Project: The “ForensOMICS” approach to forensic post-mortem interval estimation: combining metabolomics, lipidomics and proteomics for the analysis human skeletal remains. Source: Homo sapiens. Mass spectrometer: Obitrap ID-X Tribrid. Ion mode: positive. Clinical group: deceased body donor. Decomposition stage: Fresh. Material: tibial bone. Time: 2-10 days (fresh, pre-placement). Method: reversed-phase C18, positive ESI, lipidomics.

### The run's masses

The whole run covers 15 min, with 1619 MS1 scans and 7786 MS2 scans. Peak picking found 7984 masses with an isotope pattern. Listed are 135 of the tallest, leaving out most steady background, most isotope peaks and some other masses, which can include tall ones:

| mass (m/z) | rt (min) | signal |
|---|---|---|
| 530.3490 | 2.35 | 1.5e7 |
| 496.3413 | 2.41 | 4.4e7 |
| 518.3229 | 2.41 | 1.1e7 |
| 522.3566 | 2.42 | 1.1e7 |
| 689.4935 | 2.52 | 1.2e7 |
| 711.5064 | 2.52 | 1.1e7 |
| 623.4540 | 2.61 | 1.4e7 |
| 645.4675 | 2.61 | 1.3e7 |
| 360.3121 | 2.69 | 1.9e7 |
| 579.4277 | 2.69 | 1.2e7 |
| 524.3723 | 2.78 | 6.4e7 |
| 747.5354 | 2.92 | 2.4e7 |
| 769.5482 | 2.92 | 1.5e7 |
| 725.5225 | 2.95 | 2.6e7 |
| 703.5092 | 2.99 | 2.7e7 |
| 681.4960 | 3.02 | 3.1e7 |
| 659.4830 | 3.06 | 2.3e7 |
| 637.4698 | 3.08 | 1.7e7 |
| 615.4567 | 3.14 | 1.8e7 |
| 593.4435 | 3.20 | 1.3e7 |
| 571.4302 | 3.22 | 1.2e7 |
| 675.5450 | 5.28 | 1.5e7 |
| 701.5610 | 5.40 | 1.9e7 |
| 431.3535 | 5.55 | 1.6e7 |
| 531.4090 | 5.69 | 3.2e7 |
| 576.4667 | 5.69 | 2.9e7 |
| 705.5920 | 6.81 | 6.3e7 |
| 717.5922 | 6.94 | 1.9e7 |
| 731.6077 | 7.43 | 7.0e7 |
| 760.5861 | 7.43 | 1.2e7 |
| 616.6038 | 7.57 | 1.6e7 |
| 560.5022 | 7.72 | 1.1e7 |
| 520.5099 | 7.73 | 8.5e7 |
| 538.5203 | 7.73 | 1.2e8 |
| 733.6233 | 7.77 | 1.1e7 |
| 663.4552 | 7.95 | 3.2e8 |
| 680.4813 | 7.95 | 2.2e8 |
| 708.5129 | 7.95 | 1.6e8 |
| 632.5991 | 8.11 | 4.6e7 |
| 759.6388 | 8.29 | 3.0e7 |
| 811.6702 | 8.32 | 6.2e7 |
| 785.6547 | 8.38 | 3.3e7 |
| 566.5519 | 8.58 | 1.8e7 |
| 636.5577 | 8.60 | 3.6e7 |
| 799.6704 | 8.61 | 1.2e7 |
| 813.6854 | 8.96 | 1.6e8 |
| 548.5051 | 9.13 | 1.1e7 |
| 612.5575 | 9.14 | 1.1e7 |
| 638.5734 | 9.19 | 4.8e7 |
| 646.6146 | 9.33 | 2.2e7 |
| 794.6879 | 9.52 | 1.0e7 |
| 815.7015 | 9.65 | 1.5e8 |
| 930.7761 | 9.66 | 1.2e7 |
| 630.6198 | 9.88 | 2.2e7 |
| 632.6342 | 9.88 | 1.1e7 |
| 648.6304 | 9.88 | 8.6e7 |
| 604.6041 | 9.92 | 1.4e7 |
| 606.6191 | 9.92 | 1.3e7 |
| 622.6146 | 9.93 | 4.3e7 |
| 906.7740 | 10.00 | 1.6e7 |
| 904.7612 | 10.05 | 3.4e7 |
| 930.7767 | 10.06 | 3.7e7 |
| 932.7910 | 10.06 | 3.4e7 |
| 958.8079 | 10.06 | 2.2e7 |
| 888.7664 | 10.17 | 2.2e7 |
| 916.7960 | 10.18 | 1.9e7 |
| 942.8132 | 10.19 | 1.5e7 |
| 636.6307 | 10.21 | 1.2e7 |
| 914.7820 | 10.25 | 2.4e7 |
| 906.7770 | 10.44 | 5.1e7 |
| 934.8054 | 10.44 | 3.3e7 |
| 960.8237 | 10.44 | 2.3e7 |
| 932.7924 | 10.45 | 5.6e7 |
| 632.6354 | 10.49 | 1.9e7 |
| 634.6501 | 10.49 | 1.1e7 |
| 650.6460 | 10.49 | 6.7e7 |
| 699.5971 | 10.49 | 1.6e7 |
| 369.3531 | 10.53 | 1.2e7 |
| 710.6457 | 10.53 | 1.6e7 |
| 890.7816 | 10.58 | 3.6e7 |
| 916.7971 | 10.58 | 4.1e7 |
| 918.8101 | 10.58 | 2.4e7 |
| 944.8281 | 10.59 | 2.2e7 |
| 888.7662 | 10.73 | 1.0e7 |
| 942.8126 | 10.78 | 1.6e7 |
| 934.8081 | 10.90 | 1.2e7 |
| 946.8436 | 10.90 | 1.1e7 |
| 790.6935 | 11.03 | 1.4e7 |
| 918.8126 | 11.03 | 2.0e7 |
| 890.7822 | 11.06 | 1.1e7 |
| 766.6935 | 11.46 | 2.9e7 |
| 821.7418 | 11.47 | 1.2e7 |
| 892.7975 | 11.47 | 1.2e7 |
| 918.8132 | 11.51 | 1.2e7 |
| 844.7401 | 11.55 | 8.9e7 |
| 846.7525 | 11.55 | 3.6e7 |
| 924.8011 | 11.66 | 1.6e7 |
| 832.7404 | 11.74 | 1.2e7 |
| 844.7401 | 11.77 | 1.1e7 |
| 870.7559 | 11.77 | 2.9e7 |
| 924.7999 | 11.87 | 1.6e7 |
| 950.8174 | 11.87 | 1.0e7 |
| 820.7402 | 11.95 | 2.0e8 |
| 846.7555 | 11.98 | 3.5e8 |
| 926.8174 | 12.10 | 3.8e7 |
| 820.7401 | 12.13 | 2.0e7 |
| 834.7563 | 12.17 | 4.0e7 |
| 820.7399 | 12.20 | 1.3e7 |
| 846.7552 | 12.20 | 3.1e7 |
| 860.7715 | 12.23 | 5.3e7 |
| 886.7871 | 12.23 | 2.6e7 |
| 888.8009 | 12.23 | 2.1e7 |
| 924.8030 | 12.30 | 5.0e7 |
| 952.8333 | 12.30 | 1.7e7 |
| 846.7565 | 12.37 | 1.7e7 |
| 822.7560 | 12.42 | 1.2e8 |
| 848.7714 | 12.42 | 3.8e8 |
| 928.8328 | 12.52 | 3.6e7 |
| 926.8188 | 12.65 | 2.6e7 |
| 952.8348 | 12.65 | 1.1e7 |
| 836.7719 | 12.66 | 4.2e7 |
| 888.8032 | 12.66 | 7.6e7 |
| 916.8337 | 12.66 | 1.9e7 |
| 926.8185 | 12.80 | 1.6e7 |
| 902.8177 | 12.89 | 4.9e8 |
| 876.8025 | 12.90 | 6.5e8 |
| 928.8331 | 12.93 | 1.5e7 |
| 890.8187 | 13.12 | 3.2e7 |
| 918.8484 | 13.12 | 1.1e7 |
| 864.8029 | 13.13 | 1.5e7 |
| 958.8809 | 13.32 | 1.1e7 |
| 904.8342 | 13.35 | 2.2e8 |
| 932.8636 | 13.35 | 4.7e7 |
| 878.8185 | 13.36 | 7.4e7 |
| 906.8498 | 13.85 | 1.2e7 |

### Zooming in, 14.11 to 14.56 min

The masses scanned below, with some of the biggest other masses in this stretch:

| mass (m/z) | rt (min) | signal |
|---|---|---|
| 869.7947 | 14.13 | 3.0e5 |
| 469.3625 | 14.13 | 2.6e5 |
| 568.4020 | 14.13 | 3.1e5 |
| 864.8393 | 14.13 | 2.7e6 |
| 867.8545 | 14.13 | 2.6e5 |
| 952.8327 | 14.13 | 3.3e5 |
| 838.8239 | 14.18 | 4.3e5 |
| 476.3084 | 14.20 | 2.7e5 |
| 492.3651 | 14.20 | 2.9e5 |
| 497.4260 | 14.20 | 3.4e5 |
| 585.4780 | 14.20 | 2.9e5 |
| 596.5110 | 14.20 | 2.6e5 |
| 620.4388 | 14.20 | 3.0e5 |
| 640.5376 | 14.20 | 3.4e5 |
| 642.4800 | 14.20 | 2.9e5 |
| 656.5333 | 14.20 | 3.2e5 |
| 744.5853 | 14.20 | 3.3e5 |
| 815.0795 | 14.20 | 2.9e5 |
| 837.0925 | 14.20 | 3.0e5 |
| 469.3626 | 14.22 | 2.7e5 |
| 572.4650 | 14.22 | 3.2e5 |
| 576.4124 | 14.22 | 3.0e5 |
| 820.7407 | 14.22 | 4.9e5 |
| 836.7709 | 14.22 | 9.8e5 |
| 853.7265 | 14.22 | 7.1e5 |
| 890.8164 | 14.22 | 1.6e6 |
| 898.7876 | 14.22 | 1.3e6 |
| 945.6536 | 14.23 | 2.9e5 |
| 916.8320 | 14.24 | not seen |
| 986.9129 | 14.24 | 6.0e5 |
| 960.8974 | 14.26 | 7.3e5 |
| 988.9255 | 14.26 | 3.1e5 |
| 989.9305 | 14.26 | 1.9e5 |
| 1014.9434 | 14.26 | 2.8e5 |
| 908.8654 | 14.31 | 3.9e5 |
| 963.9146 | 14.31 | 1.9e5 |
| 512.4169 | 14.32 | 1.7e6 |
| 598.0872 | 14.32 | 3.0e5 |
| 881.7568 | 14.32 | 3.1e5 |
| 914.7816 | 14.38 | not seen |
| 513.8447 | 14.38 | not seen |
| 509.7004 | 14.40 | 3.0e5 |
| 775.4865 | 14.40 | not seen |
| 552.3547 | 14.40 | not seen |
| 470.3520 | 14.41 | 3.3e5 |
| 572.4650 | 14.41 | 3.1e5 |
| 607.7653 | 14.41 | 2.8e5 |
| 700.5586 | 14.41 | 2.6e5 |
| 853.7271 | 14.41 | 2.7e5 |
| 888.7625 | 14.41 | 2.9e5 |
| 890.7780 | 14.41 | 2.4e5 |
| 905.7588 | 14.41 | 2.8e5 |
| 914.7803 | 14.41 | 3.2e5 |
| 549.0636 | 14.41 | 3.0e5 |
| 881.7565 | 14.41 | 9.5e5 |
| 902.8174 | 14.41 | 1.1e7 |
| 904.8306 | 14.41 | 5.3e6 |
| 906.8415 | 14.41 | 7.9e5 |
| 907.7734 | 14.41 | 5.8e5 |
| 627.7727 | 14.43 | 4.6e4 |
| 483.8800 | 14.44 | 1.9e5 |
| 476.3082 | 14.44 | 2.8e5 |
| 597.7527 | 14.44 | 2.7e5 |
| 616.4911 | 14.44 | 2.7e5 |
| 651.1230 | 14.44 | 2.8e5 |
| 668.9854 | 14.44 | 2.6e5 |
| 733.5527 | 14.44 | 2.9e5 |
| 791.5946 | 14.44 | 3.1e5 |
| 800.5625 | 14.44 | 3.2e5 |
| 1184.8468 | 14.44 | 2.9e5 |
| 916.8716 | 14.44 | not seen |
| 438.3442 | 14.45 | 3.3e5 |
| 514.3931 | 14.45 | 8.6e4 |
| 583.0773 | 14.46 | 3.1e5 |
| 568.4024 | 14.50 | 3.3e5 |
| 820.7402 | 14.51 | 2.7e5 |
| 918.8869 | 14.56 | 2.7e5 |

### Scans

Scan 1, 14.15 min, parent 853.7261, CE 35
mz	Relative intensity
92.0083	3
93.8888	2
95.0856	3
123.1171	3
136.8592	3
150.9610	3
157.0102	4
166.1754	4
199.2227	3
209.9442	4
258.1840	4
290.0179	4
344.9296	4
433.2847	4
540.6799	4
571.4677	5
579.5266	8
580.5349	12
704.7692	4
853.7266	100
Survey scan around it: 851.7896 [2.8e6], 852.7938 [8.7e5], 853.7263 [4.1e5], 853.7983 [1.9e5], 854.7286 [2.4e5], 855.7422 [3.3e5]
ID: Tentative composition C55H97O6+. This scan alone may not settle the call.

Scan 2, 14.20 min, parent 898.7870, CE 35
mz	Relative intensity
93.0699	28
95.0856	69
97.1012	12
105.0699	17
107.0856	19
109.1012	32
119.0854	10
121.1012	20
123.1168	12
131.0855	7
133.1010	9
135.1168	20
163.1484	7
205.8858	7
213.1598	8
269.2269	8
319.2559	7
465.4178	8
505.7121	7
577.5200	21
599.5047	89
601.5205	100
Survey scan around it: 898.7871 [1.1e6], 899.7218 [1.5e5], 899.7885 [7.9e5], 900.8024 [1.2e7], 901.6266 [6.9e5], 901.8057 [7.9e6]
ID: Likely formula C57H100O6 ([M+NH4]+, ion C57H104NO6+).
Assigned peaks: 601.5205 = C39H69O4+; 599.5047 = C39H67O4+; 577.5200 = C37H69O4+; 269.2269 = C20H29+; 163.1484 = C12H19+; 135.1168 = C10H15+; 131.0855 = C10H11+; 123.1168 = C9H15+; 121.1012 = C9H13+; 119.0854 = C9H11+; 109.1012 = C8H13+; 107.0856 = C8H11+; 105.0699 = C8H9+; 97.1012 = C7H13+; 95.0856 = C7H11+; 93.0699 = C7H9+

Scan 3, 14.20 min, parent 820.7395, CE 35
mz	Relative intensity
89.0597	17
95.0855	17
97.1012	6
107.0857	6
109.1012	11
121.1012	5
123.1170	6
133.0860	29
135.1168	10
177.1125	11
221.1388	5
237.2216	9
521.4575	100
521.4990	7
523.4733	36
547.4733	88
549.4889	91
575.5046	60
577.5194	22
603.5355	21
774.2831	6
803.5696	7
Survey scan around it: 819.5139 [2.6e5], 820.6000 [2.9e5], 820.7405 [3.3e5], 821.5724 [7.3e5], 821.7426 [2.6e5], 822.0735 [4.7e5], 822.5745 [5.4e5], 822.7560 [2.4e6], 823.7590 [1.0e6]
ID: [M+NH4]+ of TG 48:2, C51H94O6 (rule-based lipid annotation). Sum composition; the individual chains are not resolved.
Assigned peaks: 603.5355 = C39H71O4+; 577.5194 = C37H69O4+; 575.5046 = C37H67O4+; 549.4889 = C35H65O4+; 547.4733 = C35H63O4+; 523.4733 = C33H63O4+; 521.4575 = C33H61O4+; 237.2216 = C16H29O+; 135.1168 = C10H15+; 123.1170 = C9H15+; 121.1012 = C9H13+; 109.1012 = C8H13+; 107.0857 = C8H11+; 97.1012 = C7H13+; 95.0855 = C7H11+

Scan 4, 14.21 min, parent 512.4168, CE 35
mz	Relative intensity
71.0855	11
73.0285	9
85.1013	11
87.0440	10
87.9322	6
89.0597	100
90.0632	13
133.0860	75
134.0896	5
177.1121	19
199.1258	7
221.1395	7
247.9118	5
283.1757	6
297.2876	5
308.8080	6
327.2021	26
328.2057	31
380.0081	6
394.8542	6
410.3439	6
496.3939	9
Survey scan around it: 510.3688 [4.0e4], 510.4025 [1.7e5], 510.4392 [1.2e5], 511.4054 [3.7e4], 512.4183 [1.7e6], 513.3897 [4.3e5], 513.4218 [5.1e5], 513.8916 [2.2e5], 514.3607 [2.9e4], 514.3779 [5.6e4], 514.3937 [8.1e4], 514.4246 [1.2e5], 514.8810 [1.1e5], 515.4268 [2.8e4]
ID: Likely formula C26H54O8 ([M+NH4]+, ion C26H58NO8+). Class: Organooxygen compounds.
Assigned peaks: 327.2021 = C14H31O8+; 283.1757 = C12H27O7+; 177.1121 = C8H17O4+; 89.0597 = C4H9O2+; 87.0440 = C4H7O2+; 85.1013 = C6H13+; 73.0285 = C3H5O2+; 71.0855 = C5H11+

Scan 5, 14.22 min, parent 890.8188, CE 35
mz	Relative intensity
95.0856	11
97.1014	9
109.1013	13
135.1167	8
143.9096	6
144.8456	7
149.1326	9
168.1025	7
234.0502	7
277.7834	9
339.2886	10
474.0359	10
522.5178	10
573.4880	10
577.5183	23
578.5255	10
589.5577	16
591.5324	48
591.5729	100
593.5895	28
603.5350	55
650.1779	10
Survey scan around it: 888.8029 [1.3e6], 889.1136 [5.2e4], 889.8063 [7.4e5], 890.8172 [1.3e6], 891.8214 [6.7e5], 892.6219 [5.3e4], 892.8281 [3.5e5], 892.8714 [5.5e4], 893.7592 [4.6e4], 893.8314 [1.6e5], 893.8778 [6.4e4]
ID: Level 3: TG 53:2 | C56H104O6 | [M+NH4]+. Only the total of carbons and double bonds is known.
Assigned peaks: 603.5350 = C39H71O4+; 591.5729 = C39H75O3+; 589.5577 = C39H73O3+; 577.5183 = C37H69O4+; 339.2886 = C21H39O3+; 168.1025 = C9H14NO2+; 149.1326 = C11H17+; 135.1167 = C10H15+; 109.1013 = C8H13+; 97.1014 = C7H13+; 95.0856 = C7H11+

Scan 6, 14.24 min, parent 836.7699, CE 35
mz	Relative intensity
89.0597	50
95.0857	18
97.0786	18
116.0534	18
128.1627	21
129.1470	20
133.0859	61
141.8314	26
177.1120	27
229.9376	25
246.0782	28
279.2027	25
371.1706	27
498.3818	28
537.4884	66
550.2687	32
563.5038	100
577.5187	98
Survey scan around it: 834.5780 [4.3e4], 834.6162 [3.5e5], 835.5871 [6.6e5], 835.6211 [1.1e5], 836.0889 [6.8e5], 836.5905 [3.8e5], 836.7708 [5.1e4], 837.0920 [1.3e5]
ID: Tentative composition C52H102NO6+. The spectrum may be mixed.
Assigned peaks: 577.5187 = C37H69O4+; 563.5038 = C36H67O4+; 537.4884 = C34H65O4+; 95.0857 = C7H11+

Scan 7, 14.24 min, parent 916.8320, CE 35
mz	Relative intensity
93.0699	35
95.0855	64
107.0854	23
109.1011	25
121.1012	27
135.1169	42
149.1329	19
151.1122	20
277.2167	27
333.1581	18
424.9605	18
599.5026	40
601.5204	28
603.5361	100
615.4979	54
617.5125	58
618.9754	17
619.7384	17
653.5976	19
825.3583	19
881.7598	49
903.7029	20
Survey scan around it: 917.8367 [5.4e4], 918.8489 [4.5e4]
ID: Tentative composition C58H110NO6+.
Assigned peaks: 617.5125 = C39H69O5+; 603.5361 = C39H71O4+; 601.5204 = C39H69O4+; 277.2167 = C18H29O2+; 151.1122 = C10H15O+; 149.1329 = C11H17+; 135.1169 = C10H15+; 121.1012 = C9H13+; 109.1011 = C8H13+; 107.0854 = C8H11+; 95.0855 = C7H11+; 93.0699 = C7H9+

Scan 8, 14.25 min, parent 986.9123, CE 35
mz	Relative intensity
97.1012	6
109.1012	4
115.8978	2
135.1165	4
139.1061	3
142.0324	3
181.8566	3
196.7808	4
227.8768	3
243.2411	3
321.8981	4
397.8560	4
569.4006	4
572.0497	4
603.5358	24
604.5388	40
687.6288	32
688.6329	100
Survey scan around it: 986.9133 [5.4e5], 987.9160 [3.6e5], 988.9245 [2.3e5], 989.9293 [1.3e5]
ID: Level 3: TG 60:3 | C63H116O6 | [M+NH4]+.
Assigned peaks: 687.6288 = C45H83O4+; 603.5358 = C39H71O4+; 97.1012 = C7H13+

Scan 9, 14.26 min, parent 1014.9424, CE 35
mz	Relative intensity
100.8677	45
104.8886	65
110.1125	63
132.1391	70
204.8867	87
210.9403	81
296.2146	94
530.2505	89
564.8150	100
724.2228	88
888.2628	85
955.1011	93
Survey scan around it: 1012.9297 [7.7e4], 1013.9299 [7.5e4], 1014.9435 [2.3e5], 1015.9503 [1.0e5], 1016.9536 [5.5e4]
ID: Tentative composition C65H124NO6+. This scan alone may not settle the call. Some main peaks are unassigned, so the spectrum may be mixed.

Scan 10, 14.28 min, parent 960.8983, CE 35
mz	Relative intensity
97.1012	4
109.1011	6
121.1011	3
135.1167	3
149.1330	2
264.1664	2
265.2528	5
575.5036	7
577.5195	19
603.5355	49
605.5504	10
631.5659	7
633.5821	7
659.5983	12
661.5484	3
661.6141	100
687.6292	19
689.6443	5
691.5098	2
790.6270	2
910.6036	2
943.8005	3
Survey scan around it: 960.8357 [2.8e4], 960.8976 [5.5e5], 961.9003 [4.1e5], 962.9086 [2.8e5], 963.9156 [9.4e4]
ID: Lipid: TG 58:2 (C61H114O6, [M+NH4]+). Sum composition; the individual chains are not resolved.
Assigned peaks: 689.6443 = C45H85O4+; 687.6292 = C45H83O4+; 661.6141 = C43H81O4+; 659.5983 = C43H79O4+; 633.5821 = C41H77O4+; 631.5659 = C41H75O4+; 605.5504 = C39H73O4+; 603.5355 = C39H71O4+; 577.5195 = C37H69O4+; 575.5036 = C37H67O4+; 265.2528 = C18H33O+; 109.1011 = C8H13+

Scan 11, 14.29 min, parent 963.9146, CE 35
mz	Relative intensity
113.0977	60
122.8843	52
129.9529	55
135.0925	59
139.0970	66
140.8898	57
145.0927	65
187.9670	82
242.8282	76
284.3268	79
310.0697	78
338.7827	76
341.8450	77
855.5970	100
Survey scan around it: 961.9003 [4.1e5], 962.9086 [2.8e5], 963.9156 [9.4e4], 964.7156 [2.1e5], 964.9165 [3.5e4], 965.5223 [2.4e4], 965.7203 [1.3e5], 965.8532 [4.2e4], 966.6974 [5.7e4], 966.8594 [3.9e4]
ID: Tentative composition C61H120NO6+. What was isolated is the M+1 isotope of that ion.

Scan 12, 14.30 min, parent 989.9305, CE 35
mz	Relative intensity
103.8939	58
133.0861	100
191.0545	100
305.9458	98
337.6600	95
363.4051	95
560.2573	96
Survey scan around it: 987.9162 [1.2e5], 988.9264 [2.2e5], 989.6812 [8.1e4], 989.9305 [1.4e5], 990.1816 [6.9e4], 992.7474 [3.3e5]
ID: Tentative composition C63H122NO6+. What was isolated is the M+1 isotope of that ion. The spectrum may be mixed.

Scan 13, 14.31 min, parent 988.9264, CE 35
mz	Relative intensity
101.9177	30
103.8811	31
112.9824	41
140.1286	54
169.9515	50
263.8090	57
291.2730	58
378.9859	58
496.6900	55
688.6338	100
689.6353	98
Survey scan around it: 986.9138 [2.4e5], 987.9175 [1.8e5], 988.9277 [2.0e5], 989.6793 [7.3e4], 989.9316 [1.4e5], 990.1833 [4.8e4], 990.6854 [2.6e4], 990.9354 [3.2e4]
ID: Tentative composition C63H122NO6+. Some main peaks are unassigned, so the spectrum may be mixed.

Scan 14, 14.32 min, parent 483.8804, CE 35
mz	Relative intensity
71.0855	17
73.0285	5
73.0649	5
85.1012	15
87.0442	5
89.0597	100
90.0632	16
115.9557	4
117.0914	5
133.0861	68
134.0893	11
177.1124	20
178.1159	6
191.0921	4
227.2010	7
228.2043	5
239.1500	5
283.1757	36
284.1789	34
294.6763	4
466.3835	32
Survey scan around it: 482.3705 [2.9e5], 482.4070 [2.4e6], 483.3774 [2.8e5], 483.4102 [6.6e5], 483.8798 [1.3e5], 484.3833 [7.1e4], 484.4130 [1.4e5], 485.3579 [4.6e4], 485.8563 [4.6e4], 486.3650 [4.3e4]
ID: Small ions: 117.0914 C6H13O2+, 89.0597 C4H9O2+, 87.0442 C4H7O2+, 85.1012 C6H13+, 73.0649 C4H9O+, 73.0285 C3H5O2+, 71.0855 C5H11+. No formula scored well. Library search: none. The spectrum may be mixed.

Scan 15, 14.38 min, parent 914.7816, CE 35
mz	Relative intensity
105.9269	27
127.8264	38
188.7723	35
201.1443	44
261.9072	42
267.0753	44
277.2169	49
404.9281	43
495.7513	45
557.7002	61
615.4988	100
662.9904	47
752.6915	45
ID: Tentative composition C57H104NO7+. This scan alone may not settle the call.

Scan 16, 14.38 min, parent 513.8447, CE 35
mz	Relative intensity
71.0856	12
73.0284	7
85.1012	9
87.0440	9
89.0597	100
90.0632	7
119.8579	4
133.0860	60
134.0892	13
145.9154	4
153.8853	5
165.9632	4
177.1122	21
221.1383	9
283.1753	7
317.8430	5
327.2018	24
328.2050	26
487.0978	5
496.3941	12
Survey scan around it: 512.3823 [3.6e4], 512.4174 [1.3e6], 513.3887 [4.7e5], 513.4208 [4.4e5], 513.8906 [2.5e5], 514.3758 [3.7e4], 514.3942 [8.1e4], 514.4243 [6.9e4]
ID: Small ions: 89.0597 C4H9O2+, 87.0440 C4H7O2+, 85.1012 C6H13+, 73.0284 C3H5O2+, 71.0856 C5H11+. No formula scored well. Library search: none.

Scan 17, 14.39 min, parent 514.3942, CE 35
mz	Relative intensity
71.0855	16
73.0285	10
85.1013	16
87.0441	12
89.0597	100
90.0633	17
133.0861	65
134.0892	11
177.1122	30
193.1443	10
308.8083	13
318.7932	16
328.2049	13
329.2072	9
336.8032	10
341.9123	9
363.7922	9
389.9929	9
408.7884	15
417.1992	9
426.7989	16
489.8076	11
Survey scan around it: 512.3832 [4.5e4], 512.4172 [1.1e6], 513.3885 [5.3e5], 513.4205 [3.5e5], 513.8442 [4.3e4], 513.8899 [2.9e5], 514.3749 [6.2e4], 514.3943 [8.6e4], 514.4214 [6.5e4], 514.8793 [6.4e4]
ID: [M+NH4]+ of C25H52O9; a weak lead is CCCCCCCCCOCCOCCOCCOCCOCCOCCOCCOCCO or something close to it. Class: Organooxygen compounds. This scan alone may not settle the call. The spectrum may be mixed.
Chance of each structure for C25H52O9 [M+NH4]+: CCCCCCCCCOCCOCCOCCOCCOCCOCCOCCOCCO 0.38; something else 0.62
Assigned peaks: 193.1443 = C9H21O4+; 177.1122 = C8H17O4+; 89.0597 = C4H9O2+; 87.0441 = C4H7O2+; 85.1013 = C6H13+; 73.0285 = C3H5O2+; 71.0855 = C5H11+

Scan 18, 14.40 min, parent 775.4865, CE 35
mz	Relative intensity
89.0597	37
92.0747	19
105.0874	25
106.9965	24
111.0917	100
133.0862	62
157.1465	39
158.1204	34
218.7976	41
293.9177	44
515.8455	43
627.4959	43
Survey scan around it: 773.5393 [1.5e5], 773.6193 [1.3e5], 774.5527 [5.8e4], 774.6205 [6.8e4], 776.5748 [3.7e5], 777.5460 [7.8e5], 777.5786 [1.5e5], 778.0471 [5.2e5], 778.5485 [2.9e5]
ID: Small ions: 111.0917 C6H11N2+, 89.0597 C4H9O2+. No formula scored well. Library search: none.

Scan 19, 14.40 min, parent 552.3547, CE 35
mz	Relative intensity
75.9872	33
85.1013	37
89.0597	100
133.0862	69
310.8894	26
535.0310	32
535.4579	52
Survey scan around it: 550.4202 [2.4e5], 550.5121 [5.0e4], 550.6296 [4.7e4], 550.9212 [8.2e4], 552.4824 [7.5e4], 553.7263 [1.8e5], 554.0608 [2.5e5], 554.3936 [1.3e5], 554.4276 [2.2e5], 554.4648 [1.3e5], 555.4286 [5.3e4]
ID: Tentative composition C30H50NO8+. This scan alone may not settle the call.
Assigned peaks: 85.1013 = C6H13+

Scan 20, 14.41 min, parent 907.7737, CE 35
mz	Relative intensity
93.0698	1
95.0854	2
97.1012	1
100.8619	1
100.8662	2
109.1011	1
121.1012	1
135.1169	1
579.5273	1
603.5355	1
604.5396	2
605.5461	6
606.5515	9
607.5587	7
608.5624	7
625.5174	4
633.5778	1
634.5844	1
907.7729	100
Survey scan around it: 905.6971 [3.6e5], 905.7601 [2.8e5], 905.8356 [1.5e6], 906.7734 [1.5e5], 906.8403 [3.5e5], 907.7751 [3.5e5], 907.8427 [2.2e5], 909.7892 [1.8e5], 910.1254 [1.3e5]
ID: The ion is C57H104NaO6+. This ion alone may not settle the call.

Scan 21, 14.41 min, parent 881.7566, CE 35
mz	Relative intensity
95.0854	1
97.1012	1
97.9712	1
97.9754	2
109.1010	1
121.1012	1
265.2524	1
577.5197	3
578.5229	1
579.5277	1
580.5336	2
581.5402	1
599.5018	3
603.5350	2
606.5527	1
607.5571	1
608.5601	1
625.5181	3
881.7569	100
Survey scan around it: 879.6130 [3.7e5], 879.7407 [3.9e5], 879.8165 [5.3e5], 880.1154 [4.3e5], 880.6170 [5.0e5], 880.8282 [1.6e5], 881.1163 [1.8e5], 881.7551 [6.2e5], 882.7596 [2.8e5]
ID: Likely formula C55H102O6 ([M+Na]+, ion C55H102NaO6+). Class: Glycerolipids.
Assigned peaks: 881.7569 = C55H102NaO6+ precursor; 625.5181 = C39H70NaO4+; 577.5197 = C37H69O4+; 265.2524 = C18H33O+; 121.1012 = C9H13+; 109.1010 = C8H13+; 97.1012 = C7H13+; 95.0854 = C7H11+

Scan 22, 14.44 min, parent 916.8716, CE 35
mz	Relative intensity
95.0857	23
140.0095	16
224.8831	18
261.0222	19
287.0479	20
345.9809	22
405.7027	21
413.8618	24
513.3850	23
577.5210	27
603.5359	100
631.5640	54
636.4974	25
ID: Likely formula C59H110O5 ([M+NH4]+, ion C59H114NO5+). Class: Glycerolipids.
Assigned peaks: 631.5640 = C41H75O4+; 603.5359 = C39H71O4+; 577.5210 = C37H69O4+; 140.0095 = C6H4O4+•; 95.0857 = C7H11+

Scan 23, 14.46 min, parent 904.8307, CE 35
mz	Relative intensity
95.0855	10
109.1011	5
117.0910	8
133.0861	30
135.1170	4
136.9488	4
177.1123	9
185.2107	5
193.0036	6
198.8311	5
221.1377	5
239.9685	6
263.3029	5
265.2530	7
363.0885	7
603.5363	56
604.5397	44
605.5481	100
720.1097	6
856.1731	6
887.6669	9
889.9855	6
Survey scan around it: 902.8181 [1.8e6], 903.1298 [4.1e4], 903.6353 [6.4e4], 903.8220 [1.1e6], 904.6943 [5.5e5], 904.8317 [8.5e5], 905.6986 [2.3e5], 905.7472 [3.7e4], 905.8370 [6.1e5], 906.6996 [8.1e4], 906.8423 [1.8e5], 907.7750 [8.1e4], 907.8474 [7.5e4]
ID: [M+NH4]+ of TG 54:2, C57H106O6 (rule-based lipid annotation).
Assigned peaks: 603.5363 = C39H71O4+; 265.2530 = C18H33O+; 135.1170 = C10H15+; 117.0910 = C6H13O2+; 109.1011 = C8H13+; 95.0855 = C7H11+

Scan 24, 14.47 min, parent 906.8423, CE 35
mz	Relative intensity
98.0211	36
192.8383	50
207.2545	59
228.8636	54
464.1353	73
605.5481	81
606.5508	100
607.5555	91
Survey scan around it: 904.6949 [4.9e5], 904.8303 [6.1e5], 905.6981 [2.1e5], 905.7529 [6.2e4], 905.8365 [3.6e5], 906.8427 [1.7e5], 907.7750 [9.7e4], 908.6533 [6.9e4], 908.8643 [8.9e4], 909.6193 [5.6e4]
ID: Tentative composition C57H110NO6+. What was isolated is the M+2 isotope of that ion.

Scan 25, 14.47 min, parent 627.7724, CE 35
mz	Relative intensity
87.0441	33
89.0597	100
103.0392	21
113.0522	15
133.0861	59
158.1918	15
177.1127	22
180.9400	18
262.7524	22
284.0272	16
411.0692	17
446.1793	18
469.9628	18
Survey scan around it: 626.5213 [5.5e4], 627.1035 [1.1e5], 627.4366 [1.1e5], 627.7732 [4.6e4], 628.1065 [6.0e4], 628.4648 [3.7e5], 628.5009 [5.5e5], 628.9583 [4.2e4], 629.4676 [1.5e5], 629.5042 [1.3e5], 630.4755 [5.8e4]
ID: Small ions: 103.0392 C4H7O3+, 89.0597 C4H9O2+, 87.0441 C4H7O2+. No formula scored well. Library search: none. The spectrum may be mixed.

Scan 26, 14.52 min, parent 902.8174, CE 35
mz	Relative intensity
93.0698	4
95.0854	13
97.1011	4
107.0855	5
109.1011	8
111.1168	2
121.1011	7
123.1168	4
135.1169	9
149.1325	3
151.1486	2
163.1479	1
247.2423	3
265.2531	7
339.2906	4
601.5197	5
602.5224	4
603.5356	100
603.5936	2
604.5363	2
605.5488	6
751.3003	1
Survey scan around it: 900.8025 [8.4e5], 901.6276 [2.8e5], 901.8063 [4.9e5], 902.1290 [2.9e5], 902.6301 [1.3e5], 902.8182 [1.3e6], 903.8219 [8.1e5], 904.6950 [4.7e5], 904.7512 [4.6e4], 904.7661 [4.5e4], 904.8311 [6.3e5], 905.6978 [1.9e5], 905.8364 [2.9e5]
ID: Lipid: TG 54:3 (C57H104O6, [M+NH4]+). Sum composition; the individual chains are not resolved.
Assigned peaks: 605.5488 = C39H73O4+; 603.5356 = C39H71O4+; 601.5197 = C39H69O4+; 339.2906 = C21H39O3+; 265.2531 = C18H33O+; 135.1169 = C10H15+; 121.1011 = C9H13+; 109.1011 = C8H13+; 107.0855 = C8H11+; 97.1011 = C7H13+; 95.0854 = C7H11+

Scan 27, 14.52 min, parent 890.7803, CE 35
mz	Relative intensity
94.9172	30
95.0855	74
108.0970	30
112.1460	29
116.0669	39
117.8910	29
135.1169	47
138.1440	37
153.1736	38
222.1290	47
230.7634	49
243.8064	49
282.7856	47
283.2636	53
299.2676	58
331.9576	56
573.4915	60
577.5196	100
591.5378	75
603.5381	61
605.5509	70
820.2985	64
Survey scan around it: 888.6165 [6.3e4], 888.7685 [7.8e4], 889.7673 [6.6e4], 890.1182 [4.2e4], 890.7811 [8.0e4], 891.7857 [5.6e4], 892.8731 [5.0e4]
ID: The ion is C55H104NO7+. This scan alone may not settle the call.

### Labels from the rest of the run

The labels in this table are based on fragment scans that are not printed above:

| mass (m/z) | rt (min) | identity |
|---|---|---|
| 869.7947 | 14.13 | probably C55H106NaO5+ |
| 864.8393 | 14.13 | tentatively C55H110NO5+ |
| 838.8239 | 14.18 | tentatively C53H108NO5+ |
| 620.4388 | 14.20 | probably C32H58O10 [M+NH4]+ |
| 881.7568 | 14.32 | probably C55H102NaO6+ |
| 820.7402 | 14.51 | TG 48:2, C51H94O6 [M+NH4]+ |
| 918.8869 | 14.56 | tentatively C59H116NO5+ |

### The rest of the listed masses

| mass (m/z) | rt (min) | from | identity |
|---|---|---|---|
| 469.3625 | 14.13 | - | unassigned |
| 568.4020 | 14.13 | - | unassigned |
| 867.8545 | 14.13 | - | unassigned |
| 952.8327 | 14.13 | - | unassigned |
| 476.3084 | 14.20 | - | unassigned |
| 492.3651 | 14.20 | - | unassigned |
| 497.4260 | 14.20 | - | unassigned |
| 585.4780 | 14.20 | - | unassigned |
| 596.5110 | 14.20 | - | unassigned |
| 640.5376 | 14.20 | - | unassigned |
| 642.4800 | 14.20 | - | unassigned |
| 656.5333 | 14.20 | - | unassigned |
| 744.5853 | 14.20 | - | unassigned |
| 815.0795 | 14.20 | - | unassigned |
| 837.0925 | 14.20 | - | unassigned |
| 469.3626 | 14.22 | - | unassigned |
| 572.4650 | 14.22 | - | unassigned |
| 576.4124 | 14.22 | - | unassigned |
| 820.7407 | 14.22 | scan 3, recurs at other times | TG 48:2, C51H94O6 [M+NH4]+ (perhaps background, or a peak's tail) |
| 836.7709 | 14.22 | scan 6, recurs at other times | tentatively C52H102NO6+ (the spectrum may be mixed) (perhaps background, or a peak's tail) |
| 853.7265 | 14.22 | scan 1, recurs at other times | tentatively C55H97O6+ (perhaps background, or a peak's tail) |
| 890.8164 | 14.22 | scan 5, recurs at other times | TG 53:2, C56H104O6 [M+NH4]+ (perhaps background, or a peak's tail) |
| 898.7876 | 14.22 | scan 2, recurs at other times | probably C57H100O6 [M+NH4]+ (perhaps background, or a peak's tail) |
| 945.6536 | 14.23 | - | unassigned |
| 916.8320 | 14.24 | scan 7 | tentatively C58H110NO6+ (not in the survey scan, so doubtful) |
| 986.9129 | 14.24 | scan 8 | TG 60:3, C63H116O6 [M+NH4]+ |
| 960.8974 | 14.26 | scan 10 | TG 58:2, C61H114O6 [M+NH4]+ |
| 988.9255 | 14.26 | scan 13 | tentatively C63H122NO6+ (the spectrum may be mixed) |
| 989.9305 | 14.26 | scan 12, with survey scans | probably an isotope peak of 988.9255 |
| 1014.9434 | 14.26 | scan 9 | tentatively C65H124NO6+ (the spectrum may be mixed) |
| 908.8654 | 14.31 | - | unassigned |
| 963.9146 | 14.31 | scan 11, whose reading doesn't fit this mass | unassigned |
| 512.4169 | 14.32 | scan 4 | probably C26H54O8 [M+NH4]+ |
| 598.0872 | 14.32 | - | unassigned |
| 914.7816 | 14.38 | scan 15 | tentatively C57H104NO7+ (not in the survey scan, so doubtful) |
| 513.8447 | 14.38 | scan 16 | unassigned |
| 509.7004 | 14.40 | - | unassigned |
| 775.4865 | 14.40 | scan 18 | unassigned |
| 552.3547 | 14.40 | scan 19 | tentatively C30H50NO8+ (not in the survey scan, so doubtful) |
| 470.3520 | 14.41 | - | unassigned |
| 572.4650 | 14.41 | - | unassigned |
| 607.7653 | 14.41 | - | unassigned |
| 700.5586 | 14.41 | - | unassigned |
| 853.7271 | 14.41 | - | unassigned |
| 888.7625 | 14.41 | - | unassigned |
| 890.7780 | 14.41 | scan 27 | probably C55H104NO7+ |
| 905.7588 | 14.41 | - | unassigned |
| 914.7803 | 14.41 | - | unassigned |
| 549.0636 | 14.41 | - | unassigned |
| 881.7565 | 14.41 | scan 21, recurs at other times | probably C55H102O6 [M+Na]+ (perhaps background, or a peak's tail) |
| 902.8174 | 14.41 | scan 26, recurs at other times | TG 54:3, C57H104O6 [M+NH4]+ (perhaps background, or a peak's tail) |
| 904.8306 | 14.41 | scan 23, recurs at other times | TG 54:2, C57H106O6 [M+NH4]+ (perhaps background, or a peak's tail) |
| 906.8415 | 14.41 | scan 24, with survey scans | probably an isotope peak of 904.8306 |
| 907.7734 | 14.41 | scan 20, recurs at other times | probably C57H104NaO6+ (perhaps background, or a peak's tail) |
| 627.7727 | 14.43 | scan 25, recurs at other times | unassigned (perhaps background, or a peak's tail) |
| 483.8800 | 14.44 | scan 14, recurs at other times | unassigned (perhaps background, or a peak's tail) |
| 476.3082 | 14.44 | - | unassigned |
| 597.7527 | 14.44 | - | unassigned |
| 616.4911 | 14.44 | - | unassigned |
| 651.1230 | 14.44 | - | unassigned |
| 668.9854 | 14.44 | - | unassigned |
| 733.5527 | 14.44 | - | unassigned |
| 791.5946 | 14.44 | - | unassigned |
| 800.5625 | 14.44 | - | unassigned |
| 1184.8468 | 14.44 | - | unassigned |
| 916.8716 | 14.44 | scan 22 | probably C59H110O5 [M+NH4]+ (not in the survey scan, so doubtful) |
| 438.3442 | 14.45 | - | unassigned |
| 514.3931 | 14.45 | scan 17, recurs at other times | tentatively CCCCCCCCCOCCOCCOCCOCCOCCOCCOCCOCCO or an isomer, C25H52O9 [M+NH4]+ (the spectrum may be mixed), usually a lab contaminant (perhaps background, or a peak's tail) |
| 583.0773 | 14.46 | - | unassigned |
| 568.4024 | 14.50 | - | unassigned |